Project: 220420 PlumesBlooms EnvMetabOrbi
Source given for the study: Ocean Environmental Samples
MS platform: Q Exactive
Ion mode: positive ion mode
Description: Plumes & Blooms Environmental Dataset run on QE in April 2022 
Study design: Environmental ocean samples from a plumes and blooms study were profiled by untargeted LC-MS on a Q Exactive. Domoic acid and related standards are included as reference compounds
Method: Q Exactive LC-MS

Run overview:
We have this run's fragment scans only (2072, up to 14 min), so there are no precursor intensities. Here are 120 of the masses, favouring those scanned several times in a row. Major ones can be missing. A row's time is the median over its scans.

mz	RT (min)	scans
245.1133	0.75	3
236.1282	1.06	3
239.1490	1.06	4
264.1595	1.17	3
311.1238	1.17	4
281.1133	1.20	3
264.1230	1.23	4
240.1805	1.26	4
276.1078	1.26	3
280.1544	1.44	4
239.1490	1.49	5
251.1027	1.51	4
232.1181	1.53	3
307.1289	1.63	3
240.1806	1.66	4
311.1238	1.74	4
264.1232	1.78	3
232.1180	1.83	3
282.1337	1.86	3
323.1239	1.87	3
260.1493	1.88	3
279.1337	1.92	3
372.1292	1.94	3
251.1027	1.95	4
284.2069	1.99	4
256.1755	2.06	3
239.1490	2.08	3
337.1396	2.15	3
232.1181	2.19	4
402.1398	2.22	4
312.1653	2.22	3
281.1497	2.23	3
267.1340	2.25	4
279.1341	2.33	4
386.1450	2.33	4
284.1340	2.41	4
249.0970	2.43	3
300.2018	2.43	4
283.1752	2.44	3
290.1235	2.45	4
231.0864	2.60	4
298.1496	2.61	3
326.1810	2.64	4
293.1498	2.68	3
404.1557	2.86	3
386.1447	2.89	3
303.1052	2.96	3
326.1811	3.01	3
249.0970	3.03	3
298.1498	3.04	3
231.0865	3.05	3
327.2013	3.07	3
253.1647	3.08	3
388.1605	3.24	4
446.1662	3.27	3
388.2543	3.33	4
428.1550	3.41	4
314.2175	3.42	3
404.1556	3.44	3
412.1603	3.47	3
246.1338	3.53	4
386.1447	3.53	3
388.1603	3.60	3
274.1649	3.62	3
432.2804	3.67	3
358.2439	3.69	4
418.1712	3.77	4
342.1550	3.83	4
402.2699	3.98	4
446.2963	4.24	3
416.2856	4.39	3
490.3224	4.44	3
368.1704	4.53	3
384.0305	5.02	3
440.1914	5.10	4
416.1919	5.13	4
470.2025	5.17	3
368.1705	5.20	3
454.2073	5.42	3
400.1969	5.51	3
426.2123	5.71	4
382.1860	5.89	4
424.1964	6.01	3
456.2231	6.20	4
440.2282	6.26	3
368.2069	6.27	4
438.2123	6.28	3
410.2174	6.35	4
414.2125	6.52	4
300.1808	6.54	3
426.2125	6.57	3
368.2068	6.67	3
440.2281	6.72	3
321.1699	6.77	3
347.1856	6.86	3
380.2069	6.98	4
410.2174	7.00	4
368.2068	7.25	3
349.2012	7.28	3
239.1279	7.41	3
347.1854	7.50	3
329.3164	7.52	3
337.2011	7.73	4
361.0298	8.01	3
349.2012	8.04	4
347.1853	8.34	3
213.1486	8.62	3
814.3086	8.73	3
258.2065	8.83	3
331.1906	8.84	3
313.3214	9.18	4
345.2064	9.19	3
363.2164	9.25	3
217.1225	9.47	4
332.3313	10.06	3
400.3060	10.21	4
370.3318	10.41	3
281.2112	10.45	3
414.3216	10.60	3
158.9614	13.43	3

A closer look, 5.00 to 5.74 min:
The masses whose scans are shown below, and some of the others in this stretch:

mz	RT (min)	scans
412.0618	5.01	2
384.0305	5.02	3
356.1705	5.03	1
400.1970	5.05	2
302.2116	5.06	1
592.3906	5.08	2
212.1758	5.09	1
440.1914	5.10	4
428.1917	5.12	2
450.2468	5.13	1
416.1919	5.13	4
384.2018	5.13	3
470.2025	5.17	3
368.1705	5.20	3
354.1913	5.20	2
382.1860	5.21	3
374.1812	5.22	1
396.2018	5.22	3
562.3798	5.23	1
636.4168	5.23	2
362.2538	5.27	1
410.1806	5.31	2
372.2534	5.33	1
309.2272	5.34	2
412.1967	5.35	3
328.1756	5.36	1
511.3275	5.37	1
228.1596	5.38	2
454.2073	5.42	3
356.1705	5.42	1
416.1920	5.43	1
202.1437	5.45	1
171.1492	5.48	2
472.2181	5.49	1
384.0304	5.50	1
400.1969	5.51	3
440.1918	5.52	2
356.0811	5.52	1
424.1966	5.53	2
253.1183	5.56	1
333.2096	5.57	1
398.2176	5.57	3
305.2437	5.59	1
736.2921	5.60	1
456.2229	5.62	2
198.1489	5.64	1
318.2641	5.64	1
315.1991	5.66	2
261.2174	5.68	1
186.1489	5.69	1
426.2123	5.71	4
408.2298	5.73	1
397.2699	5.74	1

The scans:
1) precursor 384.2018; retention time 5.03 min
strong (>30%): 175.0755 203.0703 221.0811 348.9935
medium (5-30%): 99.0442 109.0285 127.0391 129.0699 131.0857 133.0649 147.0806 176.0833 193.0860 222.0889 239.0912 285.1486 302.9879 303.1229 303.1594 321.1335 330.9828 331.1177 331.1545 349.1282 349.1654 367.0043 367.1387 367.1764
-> Ion C19H30NO7+, likely [M+NH4]+ of C19H26O7; structure open. Confidence 0.96.
Peaks: m/z 99.0442 C5H7O2+; m/z 109.0285 C6H5O2+; m/z 127.0391 C6H7O3+; m/z 129.0699 C10H9+; m/z 131.0857 C10H11+; m/z 133.0649 C9H9O+; m/z 147.0806 C10H11O+; m/z 175.0755 C11H11O2+; m/z 176.0833 C11H12O2+•; m/z 193.0860 C11H13O3+; m/z 203.0703 C12H11O3+; m/z 221.0811 C12H13O4+; m/z 239.0912 C12H15O5+; m/z 285.1486 C18H21O3+; m/z 303.1229 C17H19O5+; m/z 303.1594 C18H23O4+; m/z 321.1335 C17H21O6+; m/z 331.1545 C19H23O5+ loss of 2 H2O + NH3; m/z 349.1654 C19H25O6+ loss of H2O + NH3; m/z 367.1764 C19H27O7+ loss of NH3

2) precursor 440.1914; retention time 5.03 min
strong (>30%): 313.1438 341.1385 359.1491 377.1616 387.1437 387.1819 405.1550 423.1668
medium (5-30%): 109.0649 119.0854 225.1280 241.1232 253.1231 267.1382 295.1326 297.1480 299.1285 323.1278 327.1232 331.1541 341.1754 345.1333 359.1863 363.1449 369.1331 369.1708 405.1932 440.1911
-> Ion C21H30NO9+, likely [M+NH4]+ of C21H26O9; structure open. Confidence 0.97.
Peaks: m/z 109.0649 C7H9O+; m/z 119.0854 C9H11+; m/z 225.1280 C16H17O+; m/z 241.1232 C16H17O2+; m/z 267.1382 C18H19O2+; m/z 295.1326 C19H19O3+; m/z 297.1480 C19H21O3+; m/z 299.1285 C18H19O4+; m/z 313.1438 C19H21O4+; m/z 323.1278 C20H19O4+; m/z 327.1232 C19H19O5+; m/z 331.1541 C19H23O5+; m/z 341.1385 C20H21O5+; m/z 345.1333 C19H21O6+; m/z 359.1491 C20H23O6+; m/z 363.1449 C19H23O7+ loss of C2H7NO2; m/z 369.1331 C21H21O6+; m/z 387.1437 C21H23O7+ loss of 2 H2O + NH3; m/z 405.1550 C21H25O8+ loss of H2O + NH3; m/z 440.1911 C21H30NO9+ (precursor)

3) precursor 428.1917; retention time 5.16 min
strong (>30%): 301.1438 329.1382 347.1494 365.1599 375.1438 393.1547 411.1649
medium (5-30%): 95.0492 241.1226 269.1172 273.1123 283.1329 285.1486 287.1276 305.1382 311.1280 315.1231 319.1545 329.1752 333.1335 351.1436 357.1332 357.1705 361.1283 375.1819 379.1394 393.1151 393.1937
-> Ion C20H30NO9+, likely [M+NH4]+ of C20H26O9; structure open. Confidence 0.98.
Peaks: m/z 95.0492 C6H7O+; m/z 269.1172 C17H17O3+; m/z 283.1329 C18H19O3+; m/z 285.1486 C18H21O3+; m/z 287.1276 C17H19O4+; m/z 301.1438 C18H21O4+; m/z 305.1382 C17H21O5+; m/z 311.1280 C19H19O4+; m/z 315.1231 C18H19O5+; m/z 319.1545 C18H23O5+; m/z 329.1382 C19H21O5+; m/z 333.1335 C18H21O6+; m/z 347.1494 C19H23O6+; m/z 351.1436 C18H23O7+ loss of C2H7NO2; m/z 357.1332 C20H21O6+; m/z 361.1283 C19H21O7+; m/z 365.1599 C19H25O7+ loss of CH5NO2; m/z 375.1438 C20H23O7+ loss of 2 H2O + NH3; m/z 379.1394 C19H23O8+; m/z 393.1547 C20H25O8+ loss of H2O + NH3; m/z 411.1649 C20H27O9+ loss of NH3

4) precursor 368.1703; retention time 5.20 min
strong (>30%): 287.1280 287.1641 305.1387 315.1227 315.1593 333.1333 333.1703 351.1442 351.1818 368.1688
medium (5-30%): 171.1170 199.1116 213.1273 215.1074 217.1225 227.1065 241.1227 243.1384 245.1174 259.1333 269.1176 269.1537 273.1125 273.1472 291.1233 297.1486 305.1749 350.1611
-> Ion C18H26NO7+, likely [M+NH4]+ of C18H22O7; structure open. Confidence 0.97.
Peaks: m/z 171.1170 C13H15+; m/z 199.1116 C14H15O+; m/z 213.1273 C15H17O+; m/z 215.1074 C14H15O2+; m/z 217.1225 C14H17O2+; m/z 227.1065 C15H15O2+; m/z 241.1227 C16H17O2+; m/z 243.1384 C16H19O2+; m/z 245.1174 C15H17O3+; m/z 259.1333 C16H19O3+; m/z 269.1176 C17H17O3+; m/z 273.1125 C16H17O4+; m/z 287.1280 C17H19O4+; m/z 291.1233 C16H19O5+ loss of C2H7NO2; m/z 305.1387 C17H21O5+ loss of CH5NO2; m/z 315.1227 C18H19O5+ loss of 2 H2O + NH3; m/z 333.1333 C18H21O6+ loss of H2O + NH3; m/z 350.1611 C18H24NO6+ loss of H2O; m/z 351.1442 C18H23O7+ loss of NH3; m/z 368.1688 C18H26NO7+ (precursor)

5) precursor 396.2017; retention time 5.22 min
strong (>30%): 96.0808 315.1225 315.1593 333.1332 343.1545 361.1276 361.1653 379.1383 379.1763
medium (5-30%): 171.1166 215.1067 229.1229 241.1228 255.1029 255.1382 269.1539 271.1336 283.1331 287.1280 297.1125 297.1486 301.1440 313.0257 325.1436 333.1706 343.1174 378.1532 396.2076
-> Composition C20H30NO7+; not identified further. Confidence 1.00.
Peaks: m/z 171.1166 C13H15+; m/z 215.1067 C14H15O2+; m/z 229.1229 C15H17O2+; m/z 255.1382 C17H19O2+; m/z 269.1539 C18H21O2+; m/z 271.1336 C17H19O3+; m/z 283.1331 C18H19O3+; m/z 287.1280 C17H19O4+; m/z 297.1125 C18H17O4+; m/z 297.1486 C19H21O3+; m/z 301.1440 C18H21O4+; m/z 315.1225 C18H19O5+; m/z 315.1593 C19H23O4+; m/z 325.1436 C20H21O4+; m/z 333.1332 C18H21O6+; m/z 333.1706 C19H25O5+ loss of CH5NO2; m/z 343.1545 C20H23O5+ loss of 2 H2O + NH3; m/z 361.1653 C20H25O6+ loss of H2O + NH3; m/z 379.1763 C20H27O7+ loss of NH3

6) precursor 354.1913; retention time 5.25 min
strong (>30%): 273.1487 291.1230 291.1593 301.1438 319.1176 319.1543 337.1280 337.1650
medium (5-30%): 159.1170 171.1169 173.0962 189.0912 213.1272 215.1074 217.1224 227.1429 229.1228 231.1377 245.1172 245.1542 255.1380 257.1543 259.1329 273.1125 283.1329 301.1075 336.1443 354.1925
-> Ion C18H28NO6+, likely [M+NH4]+ of C18H24O6; structure open. Confidence 0.99.
Peaks: m/z 159.1170 C12H15+; m/z 171.1169 C13H15+; m/z 173.0962 C12H13O+; m/z 189.0912 C12H13O2+; m/z 213.1272 C15H17O+; m/z 217.1224 C14H17O2+; m/z 227.1429 C16H19O+; m/z 229.1228 C15H17O2+; m/z 231.1377 C15H19O2+; m/z 245.1172 C15H17O3+; m/z 245.1542 C16H21O2+; m/z 255.1380 C17H19O2+; m/z 257.1543 C17H21O2+; m/z 259.1329 C16H19O3+; m/z 273.1125 C16H17O4+; m/z 273.1487 C17H21O3+; m/z 283.1329 C18H19O3+; m/z 291.1230 C16H19O5+; m/z 291.1593 C17H23O4+ loss of CH5NO2; m/z 301.1438 C18H21O4+ loss of 2 H2O + NH3; m/z 319.1543 C18H23O5+ loss of H2O + NH3; m/z 337.1650 C18H25O6+ loss of NH3; m/z 354.1925 C18H28NO6+ (precursor)

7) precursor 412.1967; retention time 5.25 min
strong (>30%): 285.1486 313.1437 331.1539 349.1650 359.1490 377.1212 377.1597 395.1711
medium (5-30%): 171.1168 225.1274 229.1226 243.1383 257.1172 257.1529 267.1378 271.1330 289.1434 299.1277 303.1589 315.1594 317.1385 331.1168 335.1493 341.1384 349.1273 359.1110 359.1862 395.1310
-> Ion C20H30NO8+, likely [M+NH4]+ of C20H26O8; structure open. Confidence 0.97.
Peaks: m/z 171.1168 C13H15+; m/z 225.1274 C16H17O+; m/z 229.1226 C15H17O2+; m/z 243.1383 C16H19O2+; m/z 257.1529 C17H21O2+; m/z 267.1378 C18H19O2+; m/z 271.1330 C17H19O3+; m/z 285.1486 C18H21O3+; m/z 289.1434 C17H21O4+; m/z 299.1277 C18H19O4+; m/z 303.1589 C18H23O4+; m/z 313.1437 C19H21O4+; m/z 315.1594 C19H23O4+; m/z 317.1385 C18H21O5+; m/z 331.1539 C19H23O5+; m/z 335.1493 C18H23O6+ loss of C2H7NO2; m/z 341.1384 C20H21O5+; m/z 349.1650 C19H25O6+ loss of CH5NO2; m/z 359.1490 C20H23O6+ loss of 2 H2O + NH3; m/z 377.1597 C20H25O7+ loss of H2O + NH3; m/z 395.1711 C20H27O8+ loss of NH3

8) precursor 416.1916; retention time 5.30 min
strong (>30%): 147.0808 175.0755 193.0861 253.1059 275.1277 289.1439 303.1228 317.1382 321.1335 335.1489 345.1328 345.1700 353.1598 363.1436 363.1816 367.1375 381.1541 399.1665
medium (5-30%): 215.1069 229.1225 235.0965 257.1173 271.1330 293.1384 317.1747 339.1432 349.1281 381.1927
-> Ion C19H30NO9+, likely [M+NH4]+ of C19H26O9; structure open. Confidence 0.96.
Peaks: m/z 147.0808 C10H11O+; m/z 175.0755 C11H11O2+; m/z 193.0861 C11H13O3+; m/z 215.1069 C14H15O2+; m/z 235.0965 C13H15O4+; m/z 257.1173 C16H17O3+; m/z 271.1330 C17H19O3+; m/z 275.1277 C16H19O4+; m/z 289.1439 C17H21O4+; m/z 293.1384 C16H21O5+; m/z 303.1228 C17H19O5+; m/z 317.1382 C18H21O5+; m/z 321.1335 C17H21O6+; m/z 335.1489 C18H23O6+; m/z 339.1432 C17H23O7+ loss of C2H7NO2; m/z 345.1328 C19H21O6+; m/z 349.1281 C18H21O7+; m/z 353.1598 C18H25O7+ loss of CH5NO2; m/z 363.1436 C19H23O7+ loss of 2 H2O + NH3; m/z 381.1541 C19H25O8+ loss of H2O + NH3; m/z 399.1665 C19H27O9+ loss of NH3

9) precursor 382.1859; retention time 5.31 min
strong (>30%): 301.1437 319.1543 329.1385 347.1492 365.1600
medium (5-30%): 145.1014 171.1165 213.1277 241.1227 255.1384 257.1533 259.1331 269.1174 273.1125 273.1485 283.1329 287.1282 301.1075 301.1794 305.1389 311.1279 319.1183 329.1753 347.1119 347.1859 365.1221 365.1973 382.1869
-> Composition C19H28NO7+; not identified further. Confidence 1.00.
Peaks: m/z 145.1014 C11H13+; m/z 171.1165 C13H15+; m/z 213.1277 C15H17O+; m/z 241.1227 C16H17O2+; m/z 255.1384 C17H19O2+; m/z 257.1533 C17H21O2+; m/z 259.1331 C16H19O3+; m/z 269.1174 C17H17O3+; m/z 273.1125 C16H17O4+; m/z 273.1485 C17H21O3+; m/z 283.1329 C18H19O3+; m/z 287.1282 C17H19O4+; m/z 301.1075 C17H17O5+; m/z 301.1437 C18H21O4+; m/z 305.1389 C17H21O5+ loss of C2H7NO2; m/z 311.1279 C19H19O4+; m/z 319.1183 C17H19O6+; m/z 319.1543 C18H23O5+ loss of CH5NO2; m/z 329.1385 C19H21O5+ loss of 2 H2O + NH3; m/z 347.1492 C19H23O6+ loss of H2O + NH3; m/z 365.1600 C19H25O7+ loss of NH3; m/z 382.1869 C19H28NO7+ (precursor)

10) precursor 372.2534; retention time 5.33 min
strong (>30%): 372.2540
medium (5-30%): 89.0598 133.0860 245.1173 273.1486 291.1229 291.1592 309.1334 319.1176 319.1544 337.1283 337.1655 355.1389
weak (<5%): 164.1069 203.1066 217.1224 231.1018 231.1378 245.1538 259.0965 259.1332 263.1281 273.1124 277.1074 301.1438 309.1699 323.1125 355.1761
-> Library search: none. No formula scored well. Fragments with one fitting formula: 164.1069 C10H14NO+, 133.0860 C6H13O3+, 89.0598 C4H9O2+. Commonly read as 133.0860 (polyethylene glycol unit), 89.0598 (polyethylene glycol unit), though other structures fit.

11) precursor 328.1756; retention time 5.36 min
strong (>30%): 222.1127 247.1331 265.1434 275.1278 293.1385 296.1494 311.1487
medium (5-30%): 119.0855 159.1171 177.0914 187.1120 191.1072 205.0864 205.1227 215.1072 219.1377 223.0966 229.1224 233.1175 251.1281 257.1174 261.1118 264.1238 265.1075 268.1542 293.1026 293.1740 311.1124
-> Composition C16H26NO6+; not identified further. Confidence 1.00.
Peaks: m/z 119.0855 C9H11+; m/z 159.1171 C12H15+; m/z 177.0914 C11H13O2+; m/z 187.1120 C13H15O+; m/z 191.1072 C12H15O2+; m/z 205.1227 C13H17O2+; m/z 215.1072 C14H15O2+; m/z 219.1377 C14H19O2+; m/z 222.1127 C12H16NO3+; m/z 223.0966 C12H15O4+; m/z 229.1224 C15H17O2+; m/z 233.1175 C14H17O3+; m/z 247.1331 C15H19O3+; m/z 251.1281 C14H19O4+ loss of C2H7NO2; m/z 257.1174 C16H17O3+; m/z 261.1118 C15H17O4+; m/z 264.1238 C14H18NO4+; m/z 265.1075 C14H17O5+; m/z 265.1434 C15H21O4+ loss of CH5NO2; m/z 268.1542 C14H22NO4+ loss of C2H4O2; m/z 275.1278 C16H19O4+ loss of 2 H2O + NH3; m/z 293.1385 C16H21O5+ loss of H2O + NH3; m/z 296.1494 C15H22NO5+ loss of CH4O; m/z 311.1487 C16H23O6+ loss of NH3

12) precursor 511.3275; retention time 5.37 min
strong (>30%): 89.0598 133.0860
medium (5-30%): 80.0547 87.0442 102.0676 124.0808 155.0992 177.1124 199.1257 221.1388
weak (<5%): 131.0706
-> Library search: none. Ranked ion formulas (unconfirmed): C28H47O8+ 0.26. Fragments with one fitting formula: 133.0860 C6H13O3+, 89.0598 C4H9O2+, 87.0442 C4H7O2+. Commonly read as 133.0860 (polyethylene glycol unit), 89.0598 (polyethylene glycol unit), though other structures fit.

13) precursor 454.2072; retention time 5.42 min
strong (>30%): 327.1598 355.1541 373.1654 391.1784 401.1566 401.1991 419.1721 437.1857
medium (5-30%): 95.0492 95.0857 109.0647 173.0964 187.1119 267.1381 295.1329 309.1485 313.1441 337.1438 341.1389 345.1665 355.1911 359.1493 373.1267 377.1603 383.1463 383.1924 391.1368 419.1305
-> Ion C22H32NO9+, likely [M+NH4]+ of C22H28O9; structure open. Confidence 0.93. Class: Prenol lipids.
Peaks: m/z 95.0492 C6H7O+; m/z 95.0857 C7H11+; m/z 109.0647 C7H9O+; m/z 173.0964 C12H13O+; m/z 187.1119 C13H15O+; m/z 295.1329 C19H19O3+; m/z 309.1485 C20H21O3+; m/z 313.1441 C19H21O4+; m/z 327.1598 C20H23O4+; m/z 337.1438 C21H21O4+; m/z 341.1389 C20H21O5+; m/z 355.1541 C21H23O5+; m/z 359.1493 C20H23O6+; m/z 373.1654 C21H25O6+; m/z 377.1603 C20H25O7+ loss of C2H7NO2

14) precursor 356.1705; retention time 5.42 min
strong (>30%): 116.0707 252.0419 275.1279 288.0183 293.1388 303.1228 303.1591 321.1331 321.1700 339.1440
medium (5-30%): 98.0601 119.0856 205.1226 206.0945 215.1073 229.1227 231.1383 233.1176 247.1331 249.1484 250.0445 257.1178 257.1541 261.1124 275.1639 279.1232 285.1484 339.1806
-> Composition C17H26NO7+; not identified further. Confidence 1.00.
Peaks: m/z 119.0856 C9H11+; m/z 205.1226 C13H17O2+; m/z 206.0945 C12H14O3+•; m/z 215.1073 C14H15O2+; m/z 229.1227 C15H17O2+; m/z 231.1383 C15H19O2+; m/z 233.1176 C14H17O3+; m/z 247.1331 C15H19O3+; m/z 249.1484 C15H21O3+; m/z 257.1178 C16H17O3+; m/z 261.1124 C15H17O4+; m/z 275.1279 C16H19O4+; m/z 279.1232 C15H19O5+ loss of C2H7NO2; m/z 293.1388 C16H21O5+ loss of CH5NO2; m/z 303.1228 C17H19O5+ loss of 2 H2O + NH3; m/z 321.1331 C17H21O6+ loss of H2O + NH3; m/z 339.1440 C17H23O7+ loss of NH3

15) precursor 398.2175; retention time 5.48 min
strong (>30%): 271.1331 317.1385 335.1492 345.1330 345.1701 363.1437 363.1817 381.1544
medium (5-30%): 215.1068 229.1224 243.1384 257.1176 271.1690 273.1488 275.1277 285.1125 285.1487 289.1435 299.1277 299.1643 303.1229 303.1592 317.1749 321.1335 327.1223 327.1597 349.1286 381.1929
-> Ion C20H32NO7+, likely [M+NH4]+ of C20H28O7; structure open. Confidence 0.97.
Peaks: m/z 215.1068 C14H15O2+; m/z 271.1331 C17H19O3+; m/z 271.1690 C18H23O2+; m/z 273.1488 C17H21O3+; m/z 285.1125 C17H17O4+; m/z 285.1487 C18H21O3+; m/z 289.1435 C17H21O4+; m/z 299.1277 C18H19O4+; m/z 299.1643 C19H23O3+; m/z 303.1229 C17H19O5+; m/z 303.1592 C18H23O4+; m/z 317.1385 C18H21O5+; m/z 317.1749 C19H25O4+; m/z 321.1335 C17H21O6+; m/z 327.1597 C20H23O4+; m/z 335.1492 C18H23O6+; m/z 345.1701 C20H25O5+ loss of 2 H2O + NH3; m/z 363.1817 C20H27O6+ loss of H2O + NH3

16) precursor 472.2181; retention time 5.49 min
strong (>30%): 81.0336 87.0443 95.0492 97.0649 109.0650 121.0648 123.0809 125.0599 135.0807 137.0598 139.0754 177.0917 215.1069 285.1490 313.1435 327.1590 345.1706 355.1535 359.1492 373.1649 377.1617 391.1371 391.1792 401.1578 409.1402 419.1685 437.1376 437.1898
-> Best ion formula, uncertain: C22H34NO10+. Confidence 0.83.
Peaks: m/z 81.0336 C5H5O+; m/z 87.0443 C4H7O2+; m/z 95.0492 C6H7O+; m/z 97.0649 C6H9O+; m/z 109.0650 C7H9O+; m/z 121.0648 C8H9O+; m/z 123.0809 C8H11O+; m/z 125.0599 C7H9O2+; m/z 135.0807 C9H11O+; m/z 137.0598 C8H9O2+; m/z 139.0754 C8H11O2+; m/z 177.0917 C11H13O2+; m/z 215.1069 C14H15O2+; m/z 313.1435 C19H21O4+; m/z 327.1590 C20H23O4+; m/z 345.1706 C20H25O5+; m/z 355.1535 C21H23O5+; m/z 359.1492 C20H23O6+; m/z 373.1649 C21H25O6+

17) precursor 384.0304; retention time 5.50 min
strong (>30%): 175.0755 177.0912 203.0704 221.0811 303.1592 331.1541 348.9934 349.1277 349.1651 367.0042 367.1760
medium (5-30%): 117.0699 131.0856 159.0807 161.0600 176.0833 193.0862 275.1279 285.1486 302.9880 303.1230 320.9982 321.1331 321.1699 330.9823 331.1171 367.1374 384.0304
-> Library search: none. No formula scored well. Losses from the precursor: NH3 to 367.0042, H2O + NH3 to 348.9934. Fragments with one fitting formula: 131.0856 C10H11+, 117.0699 C9H9+.

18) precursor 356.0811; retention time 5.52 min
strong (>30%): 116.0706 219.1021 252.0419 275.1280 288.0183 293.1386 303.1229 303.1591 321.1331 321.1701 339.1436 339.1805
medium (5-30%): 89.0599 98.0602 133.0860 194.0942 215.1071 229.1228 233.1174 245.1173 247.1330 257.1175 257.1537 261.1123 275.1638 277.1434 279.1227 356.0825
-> Likely calcium adduct ion: CaC11H24O8S+. Confidence 0.62.

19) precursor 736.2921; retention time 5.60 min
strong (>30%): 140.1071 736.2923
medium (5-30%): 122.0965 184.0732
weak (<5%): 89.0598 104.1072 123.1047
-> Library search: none. Ranked ion formulas (unconfirmed): C34H46N3O15+ 0.29. Fragments with one fitting formula: 140.1071 C8H14NO+, 122.0965 C8H12N+.

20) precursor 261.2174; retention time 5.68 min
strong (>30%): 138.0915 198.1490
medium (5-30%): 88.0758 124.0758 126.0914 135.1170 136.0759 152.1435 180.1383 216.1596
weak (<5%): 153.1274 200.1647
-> Composition C13H29N2O3+; not identified further. This scan alone may not settle the call. Confidence 0.95.
Candidates for C13H25NO3 [M+NH4]+, with the chance of each: CN(C)C(=O)CCCCCCCCCC(=O)O (in silico), p=15%; 11-(ethylamino)-11-oxoundecanoic acid, CCNC(=O)CCCCCCCCCC(=O)O, p=5%; not listed, p=80%
Peaks: m/z 88.0758 C4H10NO+; m/z 124.0758 C7H10NO+; m/z 126.0914 C7H12NO+; m/z 135.1170 C10H15+; m/z 136.0759 C8H10NO+; m/z 138.0915 C8H12NO+; m/z 152.1435 C10H18N+; m/z 180.1383 C11H18NO+; m/z 198.1490 C11H20NO2+; m/z 216.1596 C11H22NO3+ loss of C2H7N

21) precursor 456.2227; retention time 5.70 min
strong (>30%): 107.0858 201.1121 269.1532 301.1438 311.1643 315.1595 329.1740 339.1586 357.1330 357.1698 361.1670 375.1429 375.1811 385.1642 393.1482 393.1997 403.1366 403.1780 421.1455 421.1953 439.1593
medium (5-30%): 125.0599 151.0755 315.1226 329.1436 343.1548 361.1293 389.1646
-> Composition C22H34NO9+; not identified further. Confidence 0.98.
Peaks: m/z 107.0858 C8H11+; m/z 125.0599 C7H9O2+; m/z 151.0755 C9H11O2+; m/z 201.1121 C10H17O4+; m/z 311.1643 C20H23O3+; m/z 315.1595 C19H23O4+; m/z 339.1586 C21H23O4+; m/z 343.1548 C20H23O5+; m/z 357.1330 C20H21O6+; m/z 357.1698 C21H25O5+; m/z 361.1293 C19H21O7+; m/z 375.1811 C21H27O6+; m/z 385.1642 C22H25O6+

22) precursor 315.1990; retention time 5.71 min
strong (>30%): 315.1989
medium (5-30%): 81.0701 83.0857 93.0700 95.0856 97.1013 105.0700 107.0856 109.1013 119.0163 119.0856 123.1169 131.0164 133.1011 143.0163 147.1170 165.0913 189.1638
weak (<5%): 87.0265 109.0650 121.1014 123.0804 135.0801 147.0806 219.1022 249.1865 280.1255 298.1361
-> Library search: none. Ranked ion formulas (unconfirmed): C17H31O3S+ 0.58. If C17H31O3S+: fragment formulas: 189.1638 C14H21+, 165.0913 C10H13O2+, 147.1170 C11H15+, 147.0806 C10H11O+, 143.0163 C6H7O2S+, 135.0801 C9H11O+, 133.1011 C10H13+, 131.0164 C5H7O2S+, 123.1169 C9H15+, 123.0804 C8H11O+, 121.1014 C9H13+, 119.0856 C9H11+, 119.0163 C4H7O2S+, 109.1013 C8H13+, 109.0650 C7H9O+, 107.0856 C8H11+, 105.0700 C8H9+, 97.1013 C7H13+, 95.0856 C7H11+, 93.0700 C7H9+, 87.0265 C4H7S+, 83.0857 C6H11+, 81.0701 C6H9+.

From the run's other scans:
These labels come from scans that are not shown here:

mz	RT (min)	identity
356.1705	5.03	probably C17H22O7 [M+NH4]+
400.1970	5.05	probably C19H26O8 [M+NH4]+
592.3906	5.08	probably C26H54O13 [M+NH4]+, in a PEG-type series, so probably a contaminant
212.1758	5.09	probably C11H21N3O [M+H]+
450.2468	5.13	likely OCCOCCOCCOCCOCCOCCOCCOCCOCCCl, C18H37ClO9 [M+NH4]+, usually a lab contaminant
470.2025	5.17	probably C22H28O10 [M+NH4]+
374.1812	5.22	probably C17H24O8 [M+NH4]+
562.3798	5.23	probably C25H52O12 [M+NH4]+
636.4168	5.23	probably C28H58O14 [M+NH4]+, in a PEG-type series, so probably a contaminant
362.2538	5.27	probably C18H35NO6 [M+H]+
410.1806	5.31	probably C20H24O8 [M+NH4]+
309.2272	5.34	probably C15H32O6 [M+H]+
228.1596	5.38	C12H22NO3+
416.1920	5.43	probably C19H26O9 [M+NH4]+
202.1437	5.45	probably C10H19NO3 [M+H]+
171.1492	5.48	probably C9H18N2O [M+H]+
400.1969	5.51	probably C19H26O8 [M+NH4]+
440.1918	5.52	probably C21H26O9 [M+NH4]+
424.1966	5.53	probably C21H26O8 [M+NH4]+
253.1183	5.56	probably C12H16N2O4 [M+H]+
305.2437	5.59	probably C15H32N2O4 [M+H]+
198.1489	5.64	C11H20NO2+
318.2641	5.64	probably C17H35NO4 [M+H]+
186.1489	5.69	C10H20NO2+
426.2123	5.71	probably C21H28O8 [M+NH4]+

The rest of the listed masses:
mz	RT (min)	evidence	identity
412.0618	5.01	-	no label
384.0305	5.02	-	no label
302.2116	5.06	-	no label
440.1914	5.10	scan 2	probably C21H26O9 [M+NH4]+
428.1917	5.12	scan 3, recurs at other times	probably C20H26O9 [M+NH4]+ (perhaps background, or a peak's tail)
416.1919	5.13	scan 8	probably C19H26O9 [M+NH4]+
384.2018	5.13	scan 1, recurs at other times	probably C19H26O7 [M+NH4]+ (perhaps background, or a peak's tail)
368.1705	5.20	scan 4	probably C18H22O7 [M+NH4]+
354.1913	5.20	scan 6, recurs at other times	probably C18H24O6 [M+NH4]+ (perhaps background, or a peak's tail)
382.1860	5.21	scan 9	C19H28NO7+
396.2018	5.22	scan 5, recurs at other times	C20H30NO7+ (perhaps background, or a peak's tail)
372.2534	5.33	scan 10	no label
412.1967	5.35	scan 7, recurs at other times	probably C20H26O8 [M+NH4]+ (perhaps background, or a peak's tail)
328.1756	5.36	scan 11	C16H26NO6+
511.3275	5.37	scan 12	no label
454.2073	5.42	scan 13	probably C22H28O9 [M+NH4]+
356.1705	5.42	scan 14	C17H26NO7+
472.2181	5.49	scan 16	tentatively C22H34NO10+
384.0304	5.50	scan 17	no label
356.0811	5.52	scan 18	probably a calcium adduct ion
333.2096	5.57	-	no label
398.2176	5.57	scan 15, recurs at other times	probably C20H28O7 [M+NH4]+ (perhaps background, or a peak's tail)
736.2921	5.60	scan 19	no label
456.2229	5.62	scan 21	C22H34NO9+
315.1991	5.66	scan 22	no label
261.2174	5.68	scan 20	probably C13H29N2O3+
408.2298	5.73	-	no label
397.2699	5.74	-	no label